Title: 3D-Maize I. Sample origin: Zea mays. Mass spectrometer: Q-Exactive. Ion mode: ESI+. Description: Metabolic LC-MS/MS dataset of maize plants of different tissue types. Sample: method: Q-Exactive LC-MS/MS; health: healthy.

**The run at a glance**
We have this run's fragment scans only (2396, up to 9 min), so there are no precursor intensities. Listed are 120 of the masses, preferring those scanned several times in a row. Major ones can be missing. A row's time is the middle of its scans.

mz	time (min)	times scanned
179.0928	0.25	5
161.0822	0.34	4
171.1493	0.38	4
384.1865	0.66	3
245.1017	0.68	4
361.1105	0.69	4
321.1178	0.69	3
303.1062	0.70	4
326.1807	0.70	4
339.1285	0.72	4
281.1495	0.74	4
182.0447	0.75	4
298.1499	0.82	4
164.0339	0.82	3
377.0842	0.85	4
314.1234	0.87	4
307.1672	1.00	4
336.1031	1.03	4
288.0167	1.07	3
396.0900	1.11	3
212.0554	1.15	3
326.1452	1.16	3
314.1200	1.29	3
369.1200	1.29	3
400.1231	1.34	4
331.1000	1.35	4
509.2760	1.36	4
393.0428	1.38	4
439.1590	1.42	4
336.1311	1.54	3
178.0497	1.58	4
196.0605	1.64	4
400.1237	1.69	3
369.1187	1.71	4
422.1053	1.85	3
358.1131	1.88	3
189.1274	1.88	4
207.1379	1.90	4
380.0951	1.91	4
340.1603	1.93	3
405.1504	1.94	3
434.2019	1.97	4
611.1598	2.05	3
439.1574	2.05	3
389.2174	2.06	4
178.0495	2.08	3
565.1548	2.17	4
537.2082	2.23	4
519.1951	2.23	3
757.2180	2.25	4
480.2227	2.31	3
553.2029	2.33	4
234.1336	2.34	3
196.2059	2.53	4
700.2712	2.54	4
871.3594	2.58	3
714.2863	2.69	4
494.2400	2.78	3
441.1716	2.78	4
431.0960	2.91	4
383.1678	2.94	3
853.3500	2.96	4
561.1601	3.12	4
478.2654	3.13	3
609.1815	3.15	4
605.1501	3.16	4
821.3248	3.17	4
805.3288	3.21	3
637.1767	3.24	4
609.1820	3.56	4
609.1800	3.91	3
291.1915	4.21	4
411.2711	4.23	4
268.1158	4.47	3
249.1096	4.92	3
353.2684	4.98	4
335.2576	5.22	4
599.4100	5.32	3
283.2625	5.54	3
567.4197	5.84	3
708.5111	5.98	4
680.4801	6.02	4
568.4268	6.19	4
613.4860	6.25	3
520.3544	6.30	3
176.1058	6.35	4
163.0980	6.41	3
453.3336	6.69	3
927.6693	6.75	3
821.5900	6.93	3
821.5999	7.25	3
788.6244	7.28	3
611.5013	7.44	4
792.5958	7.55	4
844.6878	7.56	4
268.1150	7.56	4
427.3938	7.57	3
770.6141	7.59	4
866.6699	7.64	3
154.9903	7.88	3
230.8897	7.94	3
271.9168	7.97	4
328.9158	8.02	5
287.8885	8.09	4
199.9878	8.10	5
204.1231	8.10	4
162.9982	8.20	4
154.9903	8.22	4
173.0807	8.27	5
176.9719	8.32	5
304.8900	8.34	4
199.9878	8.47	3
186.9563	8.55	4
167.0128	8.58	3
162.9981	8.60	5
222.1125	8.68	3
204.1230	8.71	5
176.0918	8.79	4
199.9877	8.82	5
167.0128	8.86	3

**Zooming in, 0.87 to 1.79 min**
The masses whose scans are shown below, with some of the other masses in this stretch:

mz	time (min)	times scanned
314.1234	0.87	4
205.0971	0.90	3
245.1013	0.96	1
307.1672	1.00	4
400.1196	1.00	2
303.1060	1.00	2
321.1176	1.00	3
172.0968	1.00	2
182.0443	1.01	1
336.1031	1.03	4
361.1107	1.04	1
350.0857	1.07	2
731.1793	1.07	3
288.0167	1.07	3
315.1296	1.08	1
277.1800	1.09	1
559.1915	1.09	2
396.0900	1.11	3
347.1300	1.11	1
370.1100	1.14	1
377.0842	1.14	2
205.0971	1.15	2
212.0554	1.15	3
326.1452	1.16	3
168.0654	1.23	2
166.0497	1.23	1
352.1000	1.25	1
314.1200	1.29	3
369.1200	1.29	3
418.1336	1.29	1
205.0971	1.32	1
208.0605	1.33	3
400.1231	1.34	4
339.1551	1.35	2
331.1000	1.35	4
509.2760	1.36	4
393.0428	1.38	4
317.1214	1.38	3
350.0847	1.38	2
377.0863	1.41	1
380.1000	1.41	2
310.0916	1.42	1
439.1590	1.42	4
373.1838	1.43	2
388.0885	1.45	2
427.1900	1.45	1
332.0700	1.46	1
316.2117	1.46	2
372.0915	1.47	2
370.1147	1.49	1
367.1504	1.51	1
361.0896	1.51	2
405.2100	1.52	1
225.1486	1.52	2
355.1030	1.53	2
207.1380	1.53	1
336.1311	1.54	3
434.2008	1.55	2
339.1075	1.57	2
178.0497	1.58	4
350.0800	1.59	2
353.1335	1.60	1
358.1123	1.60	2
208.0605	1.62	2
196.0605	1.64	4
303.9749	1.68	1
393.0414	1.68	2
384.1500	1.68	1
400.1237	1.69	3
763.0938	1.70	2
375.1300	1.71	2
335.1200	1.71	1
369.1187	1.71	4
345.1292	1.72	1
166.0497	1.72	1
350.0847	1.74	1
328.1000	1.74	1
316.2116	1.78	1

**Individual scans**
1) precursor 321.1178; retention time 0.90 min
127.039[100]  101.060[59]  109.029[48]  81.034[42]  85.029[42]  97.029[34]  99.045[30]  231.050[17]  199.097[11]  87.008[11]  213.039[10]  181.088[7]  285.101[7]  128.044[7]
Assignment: C13H21O9+; most likely C13H20O9 as [M+H]+. No structure assigned.
Annotated peaks:
231.050 = C9H11O7+ (loss of C4H10O2)
199.097 = C10H15O4+
127.039 = C6H7O3+
109.029 = C6H5O2+
101.060 = C5H9O2+
99.045 = C5H7O2+
97.029 = C5H5O2+
87.008 = C3H3O3+
85.029 = C4H5O2+
81.034 = C5H5O+

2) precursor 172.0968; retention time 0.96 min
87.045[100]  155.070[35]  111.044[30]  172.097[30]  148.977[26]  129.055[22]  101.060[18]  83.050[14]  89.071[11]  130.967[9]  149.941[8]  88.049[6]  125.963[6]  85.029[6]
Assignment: Best ion formula, uncertain: C8H14NO3+.
Annotated peaks:
172.097 = C8H14NO3+ precursor
155.070 = C8H11O3+ (loss of NH3)
129.055 = C6H9O3+ (loss of C2H5N)
111.044 = C6H7O2+ (loss of C2H7NO)
101.060 = C5H9O2+ (loss of C3H5NO)
87.045 = C4H7O2+ (loss of C4H7NO)
85.029 = C4H5O2+ (loss of C4H9NO)
83.050 = C5H7O+ (loss of C3H7NO2)

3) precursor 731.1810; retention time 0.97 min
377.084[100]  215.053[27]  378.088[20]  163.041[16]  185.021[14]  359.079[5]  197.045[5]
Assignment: Ion formula C32H36NaO18+; adduct and structure open.
Annotated peaks:
377.084 = C16H18NaO9+
215.053 = C7H12NaO6+
197.045 = C9H9O5+
185.021 = C9H6NaO3+

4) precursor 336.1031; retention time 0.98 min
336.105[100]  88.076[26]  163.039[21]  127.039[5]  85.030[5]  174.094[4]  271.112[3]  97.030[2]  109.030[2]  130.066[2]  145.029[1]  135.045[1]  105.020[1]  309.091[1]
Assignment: Fragments with one fitting formula: 130.066 C9H8N+, 127.039 C6H7O3+, 88.076 C4H10NO+. Candidate ion formulas, none certain: C20H15FNO3+ 0.40.

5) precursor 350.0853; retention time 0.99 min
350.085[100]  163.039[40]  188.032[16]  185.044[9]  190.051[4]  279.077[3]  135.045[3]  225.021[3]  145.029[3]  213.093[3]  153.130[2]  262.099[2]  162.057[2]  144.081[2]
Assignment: C14H17NNaO8+; most likely C14H17NO8 as [M+Na]+. No structure assigned. This scan alone may not settle the call.
Annotated peaks:
350.085 = C14H17NNaO8+ precursor
190.051 = C10H8NO3+
188.032 = C8H7NNaO3+
185.044 = C8H9O5+
163.039 = C9H7O3+
145.029 = C9H5O2+
144.081 = C10H10N+
Chance of each structure for C14H17NO8 [M+Na]+:
HBOA + O-Hex, O=C1Nc2ccccc2OC1OC1OC(CO)C(O)C(O)C1O: 28%
O=C1Oc2ccccc2NC1OC1OC(CO)C(O)C(O)C1O: 4%
not listed: 68%

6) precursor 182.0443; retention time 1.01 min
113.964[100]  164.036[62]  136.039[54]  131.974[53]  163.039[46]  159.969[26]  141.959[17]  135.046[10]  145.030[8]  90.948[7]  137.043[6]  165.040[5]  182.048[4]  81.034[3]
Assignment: C8H8NO4+; most likely C8H7NO4 as [M+H]+. No structure assigned. Much of the strong signal is not assigned to this ion.

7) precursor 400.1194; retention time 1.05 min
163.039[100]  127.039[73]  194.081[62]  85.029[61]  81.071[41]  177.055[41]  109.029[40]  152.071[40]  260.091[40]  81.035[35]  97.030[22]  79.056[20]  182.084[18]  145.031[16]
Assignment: Fragments with one fitting formula: 109.029 C6H5O2+, 85.029 C4H5O2+, 81.071 C6H9+.

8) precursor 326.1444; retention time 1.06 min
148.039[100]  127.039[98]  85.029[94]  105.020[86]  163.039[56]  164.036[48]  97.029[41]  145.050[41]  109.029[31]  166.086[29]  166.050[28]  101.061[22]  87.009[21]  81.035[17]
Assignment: Ion formula C12H24NO9+; adduct and structure open.
Annotated peaks:
166.086 = C9H12NO2+
166.050 = C8H8NO3+
163.039 = C9H7O3+
145.050 = C6H9O4+
127.039 = C6H7O3+
109.029 = C6H5O2+
97.029 = C5H5O2+
85.029 = C4H5O2+

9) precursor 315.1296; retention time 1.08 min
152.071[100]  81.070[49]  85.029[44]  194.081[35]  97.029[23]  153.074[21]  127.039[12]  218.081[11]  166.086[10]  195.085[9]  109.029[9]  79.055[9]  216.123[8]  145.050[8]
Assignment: Fragments with one fitting formula: 109.029 C6H5O2+, 97.029 C5H5O2+, 85.029 C4H5O2+, 81.070 C6H9+, 79.055 C6H7+. Candidate ion formulas, none certain: C12H19N4O6+ 0.28.

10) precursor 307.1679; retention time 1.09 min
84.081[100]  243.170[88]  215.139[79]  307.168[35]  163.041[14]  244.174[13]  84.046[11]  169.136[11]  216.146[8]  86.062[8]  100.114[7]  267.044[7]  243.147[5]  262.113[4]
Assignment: Candidate ion formulas, none certain: C13H27N2O4S+ 0.77. The first would be C13H26N2O4S as [M+H]+. Under C13H27N2O4S+: assigned product ions: 243.170 C12H23N2O3+, 215.139 C10H19N2O3+, 84.081 C5H10N+.

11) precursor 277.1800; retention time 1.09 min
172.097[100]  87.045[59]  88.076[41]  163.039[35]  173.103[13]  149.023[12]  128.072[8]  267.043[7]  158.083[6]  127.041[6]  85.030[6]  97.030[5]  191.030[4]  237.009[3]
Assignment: Fragments with one fitting formula: 88.076 C4H10NO+, 87.045 C4H7O2+.

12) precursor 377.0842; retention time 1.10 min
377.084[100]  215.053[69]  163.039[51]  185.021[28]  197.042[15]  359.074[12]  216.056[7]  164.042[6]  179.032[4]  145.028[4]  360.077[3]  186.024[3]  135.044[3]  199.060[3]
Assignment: Neutral formula C16H18O9 ([M+Na]+); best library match Chlorogenic Acid, SMILES O=C(C=Cc1ccc(O)c(O)c1)OC1CC(O)(C(=O)O)CC(O)C1O. The isomer Cryptochlorogenic acid (O=C(C=Cc1ccc(O)c(O)c1)OC1C(O)CC(O)(C(=O)O)CC1O) fits about as well.
Annotated peaks:
377.084 = C16H18NaO9+ precursor
359.074 = C16H16NaO8+ (loss of H2O)
215.053 = C7H12NaO6+
197.042 = C7H10NaO5+
185.021 = C9H6NaO3+
179.032 = C7H8NaO4+
163.039 = C9H7O3+

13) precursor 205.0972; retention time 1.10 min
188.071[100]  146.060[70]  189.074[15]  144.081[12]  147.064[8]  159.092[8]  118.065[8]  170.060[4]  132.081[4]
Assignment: Tryptophan, C11H12N2O2, [M+H]+, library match (level 2). SMILES NC(Cc1c[nH]c2ccccc12)C(=O)O The isomer O=C(O)CNCc1c[nH]c2ccccc12 fits about as well.
Annotated peaks:
188.071 = C11H10NO2+ (loss of NH3)
170.060 = C11H8NO+ (loss of H2O + NH3)
159.092 = C10H11N2+ (loss of CH2O2)
146.060 = C9H8NO+ (loss of C2H5NO)
144.081 = C10H10N+ (loss of CH3NO2)
132.081 = C9H10N+ (loss of C2H3NO2)
118.065 = C8H8N+ (loss of C3H5NO2)

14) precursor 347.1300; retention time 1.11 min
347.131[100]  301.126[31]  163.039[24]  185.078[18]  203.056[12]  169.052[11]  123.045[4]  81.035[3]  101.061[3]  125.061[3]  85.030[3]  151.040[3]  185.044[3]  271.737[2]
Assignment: C13H24NaO9+; most likely C13H24O9 as [M+Na]+. No structure assigned.
Annotated peaks:
347.131 = C13H24NaO9+ precursor
301.126 = C12H22NaO7+ (loss of CH2O2)
203.056 = C8H11O6+
185.078 = C7H14NaO4+
185.044 = C8H9O5+
163.039 = C9H7O3+
81.035 = C5H5O+

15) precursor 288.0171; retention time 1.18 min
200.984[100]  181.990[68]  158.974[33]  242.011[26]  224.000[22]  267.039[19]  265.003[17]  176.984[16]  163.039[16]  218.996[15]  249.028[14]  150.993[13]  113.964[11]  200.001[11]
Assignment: Losses from the precursor: CH2O2 to 242.011, C5H7NO3 to 158.974.

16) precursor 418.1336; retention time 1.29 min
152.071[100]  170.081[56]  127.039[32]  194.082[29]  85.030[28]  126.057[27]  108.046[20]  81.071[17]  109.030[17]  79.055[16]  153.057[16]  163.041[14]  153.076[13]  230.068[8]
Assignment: Best ion formula, uncertain: C17H24NO11+. Another ion of the same compound would help confirm this.
Annotated peaks:
194.082 = C10H12NO3+
170.081 = C8H12NO3+
153.057 = C11H7N+•
152.071 = C8H10NO2+
127.039 = C6H7O3+

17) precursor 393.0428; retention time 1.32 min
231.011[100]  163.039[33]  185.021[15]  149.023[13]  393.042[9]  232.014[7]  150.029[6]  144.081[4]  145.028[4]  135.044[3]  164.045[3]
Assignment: [M+Na]+ of C15H14O11; best candidate, uncertain: 2-O-Caffeoylhydroxycitric acid, O=C(O)CC(O)(C(=O)O)C(OC(=O)C=Cc1ccc(O)c(O)c1)C(=O)O.
Annotated peaks:
393.042 = C15H14NaO11+ precursor
231.011 = C6H8NaO8+
185.021 = C9H6NaO3+
163.039 = C9H7O3+
149.023 = C8H5O3+
Chance of each structure for C15H14O11 [M+Na]+:
2-O-Caffeoylhydroxycitric acid, O=C(O)CC(O)(C(=O)O)C(OC(=O)C=Cc1ccc(O)c(O)c1)C(=O)O: 59%
not listed: 41%

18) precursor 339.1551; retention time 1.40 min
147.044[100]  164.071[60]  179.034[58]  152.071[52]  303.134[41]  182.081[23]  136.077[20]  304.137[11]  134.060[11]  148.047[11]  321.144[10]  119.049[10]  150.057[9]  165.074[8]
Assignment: Best ion formula, uncertain: C16H23N2O6+.
Annotated peaks:
321.144 = C16H21N2O5+ (loss of H2O)
303.134 = C16H19N2O4+ (loss of 2 H2O)
182.081 = C9H12NO3+
179.034 = C9H7O4+
164.071 = C9H10NO2+
152.071 = C8H10NO2+
147.044 = C9H7O2+
134.060 = C8H8NO+
119.049 = C8H7O+

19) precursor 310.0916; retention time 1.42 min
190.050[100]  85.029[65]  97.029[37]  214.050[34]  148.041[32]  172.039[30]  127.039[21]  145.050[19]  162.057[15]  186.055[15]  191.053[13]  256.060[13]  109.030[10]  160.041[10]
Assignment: [M+H]+ of C14H15NO7; best candidate, uncertain: O=C1c2ccccc2C(=O)N1C1OC(CO)C(O)C(O)C1O.
Annotated peaks:
256.060 = C14H10NO4+ (loss of 3 H2O)
214.050 = C12H8NO3+
190.050 = C10H8NO3+
186.055 = C11H8NO2+
172.039 = C10H6NO2+
145.050 = C6H9O4+
127.039 = C6H7O3+
97.029 = C5H5O2+
85.029 = C4H5O2+
Chance of each structure for C14H15NO7 [M+H]+:
O=C1c2ccccc2C(=O)N1C1OC(CO)C(O)C(O)C1O: 53%
O=C1c2ccccc2C(=O)N1C1C(O)OC(CO)C(O)C1O: 5%
not listed: 42%

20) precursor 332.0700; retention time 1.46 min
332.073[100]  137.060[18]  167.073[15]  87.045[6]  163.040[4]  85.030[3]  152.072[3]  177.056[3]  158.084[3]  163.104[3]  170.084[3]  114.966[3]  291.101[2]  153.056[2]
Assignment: Fragments with one fitting formula: 153.056 C8H9O3+, 152.072 C8H10NO2+.

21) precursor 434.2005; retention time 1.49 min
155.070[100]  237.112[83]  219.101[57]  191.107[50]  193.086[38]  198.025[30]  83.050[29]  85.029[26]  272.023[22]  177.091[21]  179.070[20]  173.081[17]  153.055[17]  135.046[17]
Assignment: Ion formula C19H32NO10+; adduct and structure open.
Annotated peaks:
237.112 = C13H17O4+
219.101 = C13H15O3+
198.025 = C4H8NO8+
193.086 = C11H13O3+
191.107 = C12H15O2+
179.070 = C10H11O3+
177.091 = C11H13O2+
173.081 = C8H13O4+
155.070 = C8H11O3+
153.055 = C8H9O3+
85.029 = C4H5O2+
83.050 = C5H7O+

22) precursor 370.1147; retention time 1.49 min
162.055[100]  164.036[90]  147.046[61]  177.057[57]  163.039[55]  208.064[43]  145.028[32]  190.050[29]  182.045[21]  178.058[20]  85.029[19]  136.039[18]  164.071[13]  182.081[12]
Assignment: C16H20NO9+; most likely C16H19NO9 as [M+H]+. No structure assigned. This scan alone may not settle the call.
Annotated peaks:
190.050 = C10H8NO3+
182.081 = C9H12NO3+
182.045 = C8H8NO4+
177.057 = C13H7N+•
164.071 = C9H10NO2+
163.039 = C9H7O3+
162.055 = C9H8NO2+
145.028 = C9H5O2+
136.039 = C7H6NO2+
85.029 = C4H5O2+
Chance of each structure for C16H19NO9 [M+H]+:
7-hydroxy-2-oxindole-3-acetic acid beta-glucoside, O=C(O)CC1C(=O)Nc2c(OC3OC(CO)C(O)C(O)C3O)cccc21: 12%
not listed: 88%

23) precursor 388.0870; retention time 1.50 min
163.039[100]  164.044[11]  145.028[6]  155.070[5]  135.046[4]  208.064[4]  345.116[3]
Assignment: Comes out with scan 17, and the two masses fit one molecule, C15H14O11, as [M+Na]+ there and [M+NH4]+ here. That would make the ion C15H18NO11+.
Annotated peaks:
163.039 = C9H7O3+
155.070 = C8H11O3+
145.028 = C9H5O2+
Chance of each structure for C15H14O11 [M+NH4]+:
2-O-Caffeoylhydroxycitric acid, O=C(O)CC(O)(C(=O)O)C(OC(=O)C=Cc1ccc(O)c(O)c1)C(=O)O: 23%
not listed: 77%

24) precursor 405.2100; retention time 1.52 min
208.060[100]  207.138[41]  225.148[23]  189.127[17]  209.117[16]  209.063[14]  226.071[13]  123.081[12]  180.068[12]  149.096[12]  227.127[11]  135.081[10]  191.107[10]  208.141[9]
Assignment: Losses from the precursor: C6H12O6 to 225.148.

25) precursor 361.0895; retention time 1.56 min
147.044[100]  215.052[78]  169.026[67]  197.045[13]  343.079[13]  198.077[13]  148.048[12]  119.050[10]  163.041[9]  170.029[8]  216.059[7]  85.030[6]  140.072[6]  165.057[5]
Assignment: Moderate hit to 1,3,4-trihydroxy-5-[(E)-3-(4-hydroxyphenyl)prop-2-enoyl]oxycyclohexane-1-carboxylic acid, O=C(C=Cc1ccc(O)cc1)OC1CC(O)(C(=O)O)CC(O)C1O; C16H18O8 as [M+Na]+. The formula is firmer than the structure.
Annotated peaks:
343.079 = C16H16NaO7+ (loss of H2O)
215.052 = C7H12NaO6+
197.045 = C9H9O5+
169.026 = C9H6NaO2+
147.044 = C9H7O2+
119.050 = C8H7O+

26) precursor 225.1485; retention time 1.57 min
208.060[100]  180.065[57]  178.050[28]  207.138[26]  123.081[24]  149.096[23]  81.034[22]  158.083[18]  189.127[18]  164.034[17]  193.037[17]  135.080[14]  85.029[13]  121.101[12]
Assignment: C13H21O3+; most likely C13H20O3 as [M+H]+. No structure assigned. Much of the strong signal is not assigned to this ion.

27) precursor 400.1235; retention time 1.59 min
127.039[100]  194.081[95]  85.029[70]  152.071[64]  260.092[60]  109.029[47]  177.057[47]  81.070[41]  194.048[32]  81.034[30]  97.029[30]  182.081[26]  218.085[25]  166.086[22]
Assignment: Ion formula C17H22NO10+; adduct and structure open.
Annotated peaks:
260.092 = C14H14NO4+
194.081 = C10H12NO3+
182.081 = C9H12NO3+
177.057 = C13H7N+•
166.086 = C9H12NO2+
152.071 = C8H10NO2+
127.039 = C6H7O3+
109.029 = C6H5O2+
97.029 = C5H5O2+
85.029 = C4H5O2+
81.070 = C6H9+
81.034 = C5H5O+

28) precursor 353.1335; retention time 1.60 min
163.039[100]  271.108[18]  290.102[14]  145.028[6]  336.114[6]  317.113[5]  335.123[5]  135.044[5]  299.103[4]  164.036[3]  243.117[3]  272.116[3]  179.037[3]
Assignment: C16H21N2O7+; most likely C16H20N2O7 as [M+H]+. No structure assigned.
Annotated peaks:
335.123 = C16H19N2O6+ (loss of H2O)
317.113 = C16H17N2O5+ (loss of 2 H2O)
299.103 = C16H15N2O4+ (loss of 3 H2O)
290.102 = C15H16NO5+ (loss of CH5NO2)
271.108 = C15H15N2O3+
163.039 = C9H7O3+
145.028 = C9H5O2+
135.044 = C8H7O2+

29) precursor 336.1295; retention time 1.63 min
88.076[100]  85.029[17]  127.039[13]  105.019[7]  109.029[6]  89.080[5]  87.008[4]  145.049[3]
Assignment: Best ion formula, uncertain: C13H22NO9+.
Annotated peaks:
127.039 = C6H7O3+
109.029 = C6H5O2+
105.019 = C3H5O4+
88.076 = C4H10NO+
85.029 = C4H5O2+

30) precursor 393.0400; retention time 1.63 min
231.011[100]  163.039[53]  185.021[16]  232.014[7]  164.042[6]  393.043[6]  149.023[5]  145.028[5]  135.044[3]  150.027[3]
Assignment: [M+Na]+ of C15H14O11; best candidate, uncertain: 2-O-Caffeoylhydroxycitric acid, O=C(O)CC(O)(C(=O)O)C(OC(=O)C=Cc1ccc(O)c(O)c1)C(=O)O.
Annotated peaks:
393.043 = C15H14NaO11+ precursor
231.011 = C6H8NaO8+
185.021 = C9H6NaO3+
163.039 = C9H7O3+
149.023 = C8H5O3+
145.028 = C9H5O2+
Chance of each structure for C15H14O11 [M+Na]+:
2-O-Caffeoylhydroxycitric acid, O=C(O)CC(O)(C(=O)O)C(OC(=O)C=Cc1ccc(O)c(O)c1)C(=O)O: 59%
not listed: 41%

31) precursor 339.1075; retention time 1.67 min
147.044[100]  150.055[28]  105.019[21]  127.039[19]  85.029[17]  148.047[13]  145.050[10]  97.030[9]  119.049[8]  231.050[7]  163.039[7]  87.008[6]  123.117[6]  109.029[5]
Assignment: Elutes with scan 25, and the two masses fit one molecule, C16H18O8, as [M+Na]+ there and [M+H]+ here. That would make the ion C16H19O8+.
Annotated peaks:
231.050 = C9H11O7+
163.039 = C9H7O3+
147.044 = C9H7O2+
145.050 = C6H9O4+
127.039 = C6H7O3+
123.117 = C9H15+
119.049 = C8H7O+
109.029 = C6H5O2+
105.019 = C3H5O4+
87.008 = C3H3O3+
85.029 = C4H5O2+

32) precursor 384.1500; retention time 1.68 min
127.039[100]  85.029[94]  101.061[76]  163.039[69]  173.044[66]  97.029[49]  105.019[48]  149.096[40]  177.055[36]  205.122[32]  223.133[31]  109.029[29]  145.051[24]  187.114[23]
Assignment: C14H26NO11+; most likely C14H22O11 as [M+NH4]+. No structure assigned.
Annotated peaks:
223.133 = C13H19O3+
205.122 = C13H17O2+
177.055 = C10H9O3+
173.044 = C7H9O5+
163.039 = C9H7O3+
149.096 = C10H13O+
127.039 = C6H7O3+
109.029 = C6H5O2+
105.019 = C3H5O4+
97.029 = C5H5O2+
85.029 = C4H5O2+

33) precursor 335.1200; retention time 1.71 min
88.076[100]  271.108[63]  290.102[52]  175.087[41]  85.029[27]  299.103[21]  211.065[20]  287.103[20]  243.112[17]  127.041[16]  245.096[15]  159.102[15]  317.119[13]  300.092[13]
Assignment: Fragments with one fitting formula: 88.076 C4H10NO+, 85.029 C4H5O2+.

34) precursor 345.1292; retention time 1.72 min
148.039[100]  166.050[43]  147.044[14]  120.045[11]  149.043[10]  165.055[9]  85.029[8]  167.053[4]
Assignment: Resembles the [M+NH4]+ spectrum of 3-[4-[(2S,3R,4S,5S,6R)-3,4,5-trihydroxy-6-(hydroxymethyl)oxan-2-yl]oxyphenyl]prop-2-enoic acid (O=C(O)C=Cc1ccc(OC2OC(CO)C(O)C(O)C2O)cc1, m/z 344.1340); the precursor differs by +N -CH. Formula C14H17NO8, [M+NH4]+. The scaffold is a hypothesis.
Annotated peaks:
166.050 = C8H8NO3+
165.055 = C9H9O3+
148.039 = C8H6NO2+
147.044 = C9H7O2+
120.045 = C7H6NO+
85.029 = C4H5O2+

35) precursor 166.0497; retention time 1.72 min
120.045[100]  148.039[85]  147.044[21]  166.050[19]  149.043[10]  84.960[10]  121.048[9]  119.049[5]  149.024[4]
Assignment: C8H8NO3+; most likely C8H7NO3 as [M+H]+. No structure assigned.
Annotated peaks:
166.050 = C8H8NO3+ precursor
148.039 = C8H6NO2+ (loss of H2O)
120.045 = C7H6NO+ (loss of CH2O2)

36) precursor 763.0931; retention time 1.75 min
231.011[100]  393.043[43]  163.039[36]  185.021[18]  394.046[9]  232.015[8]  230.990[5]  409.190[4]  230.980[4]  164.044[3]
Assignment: Appears at about the same time as scan 30, and together they fit one molecule, C15H14O11, as [M+Na]+ there and [2M+Na]+ here. So this ion is probably C30H28NaO22+.
Annotated peaks:
393.043 = C15H14NaO11+
231.011 = C6H8NaO8+
185.021 = C9H6NaO3+
163.039 = C9H7O3+

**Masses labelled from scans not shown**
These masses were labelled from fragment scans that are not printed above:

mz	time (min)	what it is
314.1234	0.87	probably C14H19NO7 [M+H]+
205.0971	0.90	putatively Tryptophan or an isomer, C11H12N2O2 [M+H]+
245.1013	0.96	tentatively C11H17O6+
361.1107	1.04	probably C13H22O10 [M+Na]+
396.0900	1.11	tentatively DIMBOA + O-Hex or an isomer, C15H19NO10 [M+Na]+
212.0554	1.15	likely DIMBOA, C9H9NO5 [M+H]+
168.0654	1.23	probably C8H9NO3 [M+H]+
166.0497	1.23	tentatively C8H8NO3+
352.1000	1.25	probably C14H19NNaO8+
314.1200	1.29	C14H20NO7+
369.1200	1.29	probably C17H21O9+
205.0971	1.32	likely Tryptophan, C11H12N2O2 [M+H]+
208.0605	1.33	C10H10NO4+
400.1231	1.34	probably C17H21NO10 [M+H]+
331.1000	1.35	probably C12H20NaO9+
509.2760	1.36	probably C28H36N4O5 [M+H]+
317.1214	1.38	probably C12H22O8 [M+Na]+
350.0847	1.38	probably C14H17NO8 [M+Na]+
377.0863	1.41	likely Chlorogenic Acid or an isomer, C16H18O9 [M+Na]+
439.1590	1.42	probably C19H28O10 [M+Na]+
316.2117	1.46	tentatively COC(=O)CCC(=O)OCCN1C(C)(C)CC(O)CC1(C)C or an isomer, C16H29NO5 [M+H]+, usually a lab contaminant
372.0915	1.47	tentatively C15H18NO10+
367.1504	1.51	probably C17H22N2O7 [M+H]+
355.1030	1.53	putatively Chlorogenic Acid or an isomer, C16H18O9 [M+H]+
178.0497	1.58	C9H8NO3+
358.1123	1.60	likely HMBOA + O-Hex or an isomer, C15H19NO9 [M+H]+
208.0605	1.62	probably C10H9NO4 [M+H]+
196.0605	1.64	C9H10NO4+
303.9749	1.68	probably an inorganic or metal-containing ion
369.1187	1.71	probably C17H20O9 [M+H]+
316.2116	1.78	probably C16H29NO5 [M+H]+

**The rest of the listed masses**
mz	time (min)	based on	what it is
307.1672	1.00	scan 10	unknown
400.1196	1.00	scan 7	unknown
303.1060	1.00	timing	probably [M+H-H2O]+ of the molecule that gives 321.1176 (C13H20O9)
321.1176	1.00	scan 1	probably C13H20O9 [M+H]+
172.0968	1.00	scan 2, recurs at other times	tentatively C8H14NO3+ (perhaps background, or a peak's tail)
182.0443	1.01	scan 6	probably C8H7NO4 [M+H]+ (the spectrum may be mixed)
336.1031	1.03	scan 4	unknown
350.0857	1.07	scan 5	probably C14H17NO8 [M+Na]+
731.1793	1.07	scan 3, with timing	probably [2M+Na]+ of the molecule that gives 377.0842 (putatively Chlorogenic Acid or an isomer)
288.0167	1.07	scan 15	unknown
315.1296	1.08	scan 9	unknown
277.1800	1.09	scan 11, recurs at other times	unknown (perhaps background, or a peak's tail)
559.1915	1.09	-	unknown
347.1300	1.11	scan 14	probably C13H24O9 [M+Na]+
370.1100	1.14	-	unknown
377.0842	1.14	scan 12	putatively Chlorogenic Acid or an isomer, C16H18O9 [M+Na]+
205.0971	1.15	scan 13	putatively Tryptophan or an isomer, C11H12N2O2 [M+H]+
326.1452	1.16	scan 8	C12H24NO9+
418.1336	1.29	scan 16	tentatively C17H24NO11+
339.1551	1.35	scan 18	tentatively C16H23N2O6+
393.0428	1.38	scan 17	tentatively 2-O-Caffeoylhydroxycitric acid, C15H14O11 [M+Na]+
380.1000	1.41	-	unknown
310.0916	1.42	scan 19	tentatively O=C1c2ccccc2C(=O)N1C1OC(CO)C(O)C(O)C1O, C14H15NO7 [M+H]+
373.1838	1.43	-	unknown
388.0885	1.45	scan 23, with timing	probably [M+NH4]+ of the molecule that gives 393.0428 (tentatively 2-O-Caffeoylhydroxycitric acid)
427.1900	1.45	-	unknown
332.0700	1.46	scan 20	unknown
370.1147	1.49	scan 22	probably C16H19NO9 [M+H]+
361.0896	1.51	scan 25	tentatively 1,3,4-trihydroxy-5-[(E)-3-(4-hydroxyphenyl)prop-2-enoyl]oxycyclohexane-1-carboxylic acid or an isomer, C16H18O8 [M+Na]+
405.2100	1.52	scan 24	unknown
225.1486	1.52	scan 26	probably C13H20O3 [M+H]+ (the spectrum may be mixed)
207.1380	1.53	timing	probably [M+H-H2O]+ of the molecule that gives 225.1486 (C13H20O3)
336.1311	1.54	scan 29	tentatively C13H22NO9+
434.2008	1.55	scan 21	C19H32NO10+
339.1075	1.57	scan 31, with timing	probably [M+H]+ of the molecule that gives 361.0896 (C16H18O8)
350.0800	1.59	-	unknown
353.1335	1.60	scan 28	probably C16H20N2O7 [M+H]+
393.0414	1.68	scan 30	tentatively 2-O-Caffeoylhydroxycitric acid, C15H14O11 [M+Na]+
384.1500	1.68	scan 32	probably C14H22O11 [M+NH4]+
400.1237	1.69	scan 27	C17H22NO10+
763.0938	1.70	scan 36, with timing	probably [2M+Na]+ of the molecule that gives 393.0414 (tentatively 2-O-Caffeoylhydroxycitric acid)
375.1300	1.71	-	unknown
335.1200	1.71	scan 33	unknown
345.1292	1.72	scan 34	probably C14H17NO8 [M+NH4]+
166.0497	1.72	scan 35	probably C8H7NO3 [M+H]+
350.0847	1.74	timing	probably [M+Na]+ of the molecule that gives 345.1292 (C14H17NO8)
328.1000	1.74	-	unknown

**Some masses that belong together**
- At 1.00 min, 2 masses probably come from one molecule, C13H20O9: 321.1176 [M+H]+ and 303.1060 [M+H-H2O]+.
- At 1.14 min, 2 masses probably come from one molecule, putatively Chlorogenic Acid or an isomer (C16H18O9): 377.0842 [M+Na]+ and 731.1793 [2M+Na]+.
- At 1.38 min, 2 masses probably come from one molecule, tentatively 2-O-Caffeoylhydroxycitric acid (C15H14O11): 393.0428 [M+Na]+ and 388.0885 [M+NH4]+.
- At 1.51 min, 2 masses probably come from one molecule, tentatively 1,3,4-trihydroxy-5-[(E)-3-(4-hydroxyphenyl)prop-2-enoyl]oxycyclohexane-1-carboxylic acid or an isomer (C16H18O8): 361.0896 [M+Na]+ and 339.1075 [M+H]+.
- At 1.52 min, 2 masses probably come from one molecule, C13H20O3: 225.1486 [M+H]+ and 207.1380 [M+H-H2O]+.
- At 1.68 min, 2 masses probably come from one molecule, tentatively 2-O-Caffeoylhydroxycitric acid (C15H14O11): 393.0414 [M+Na]+ and 763.0938 [2M+Na]+.
- At 1.72 min, 2 masses probably come from one molecule, C14H17NO8: 345.1292 [M+NH4]+ and 350.0847 [M+Na]+.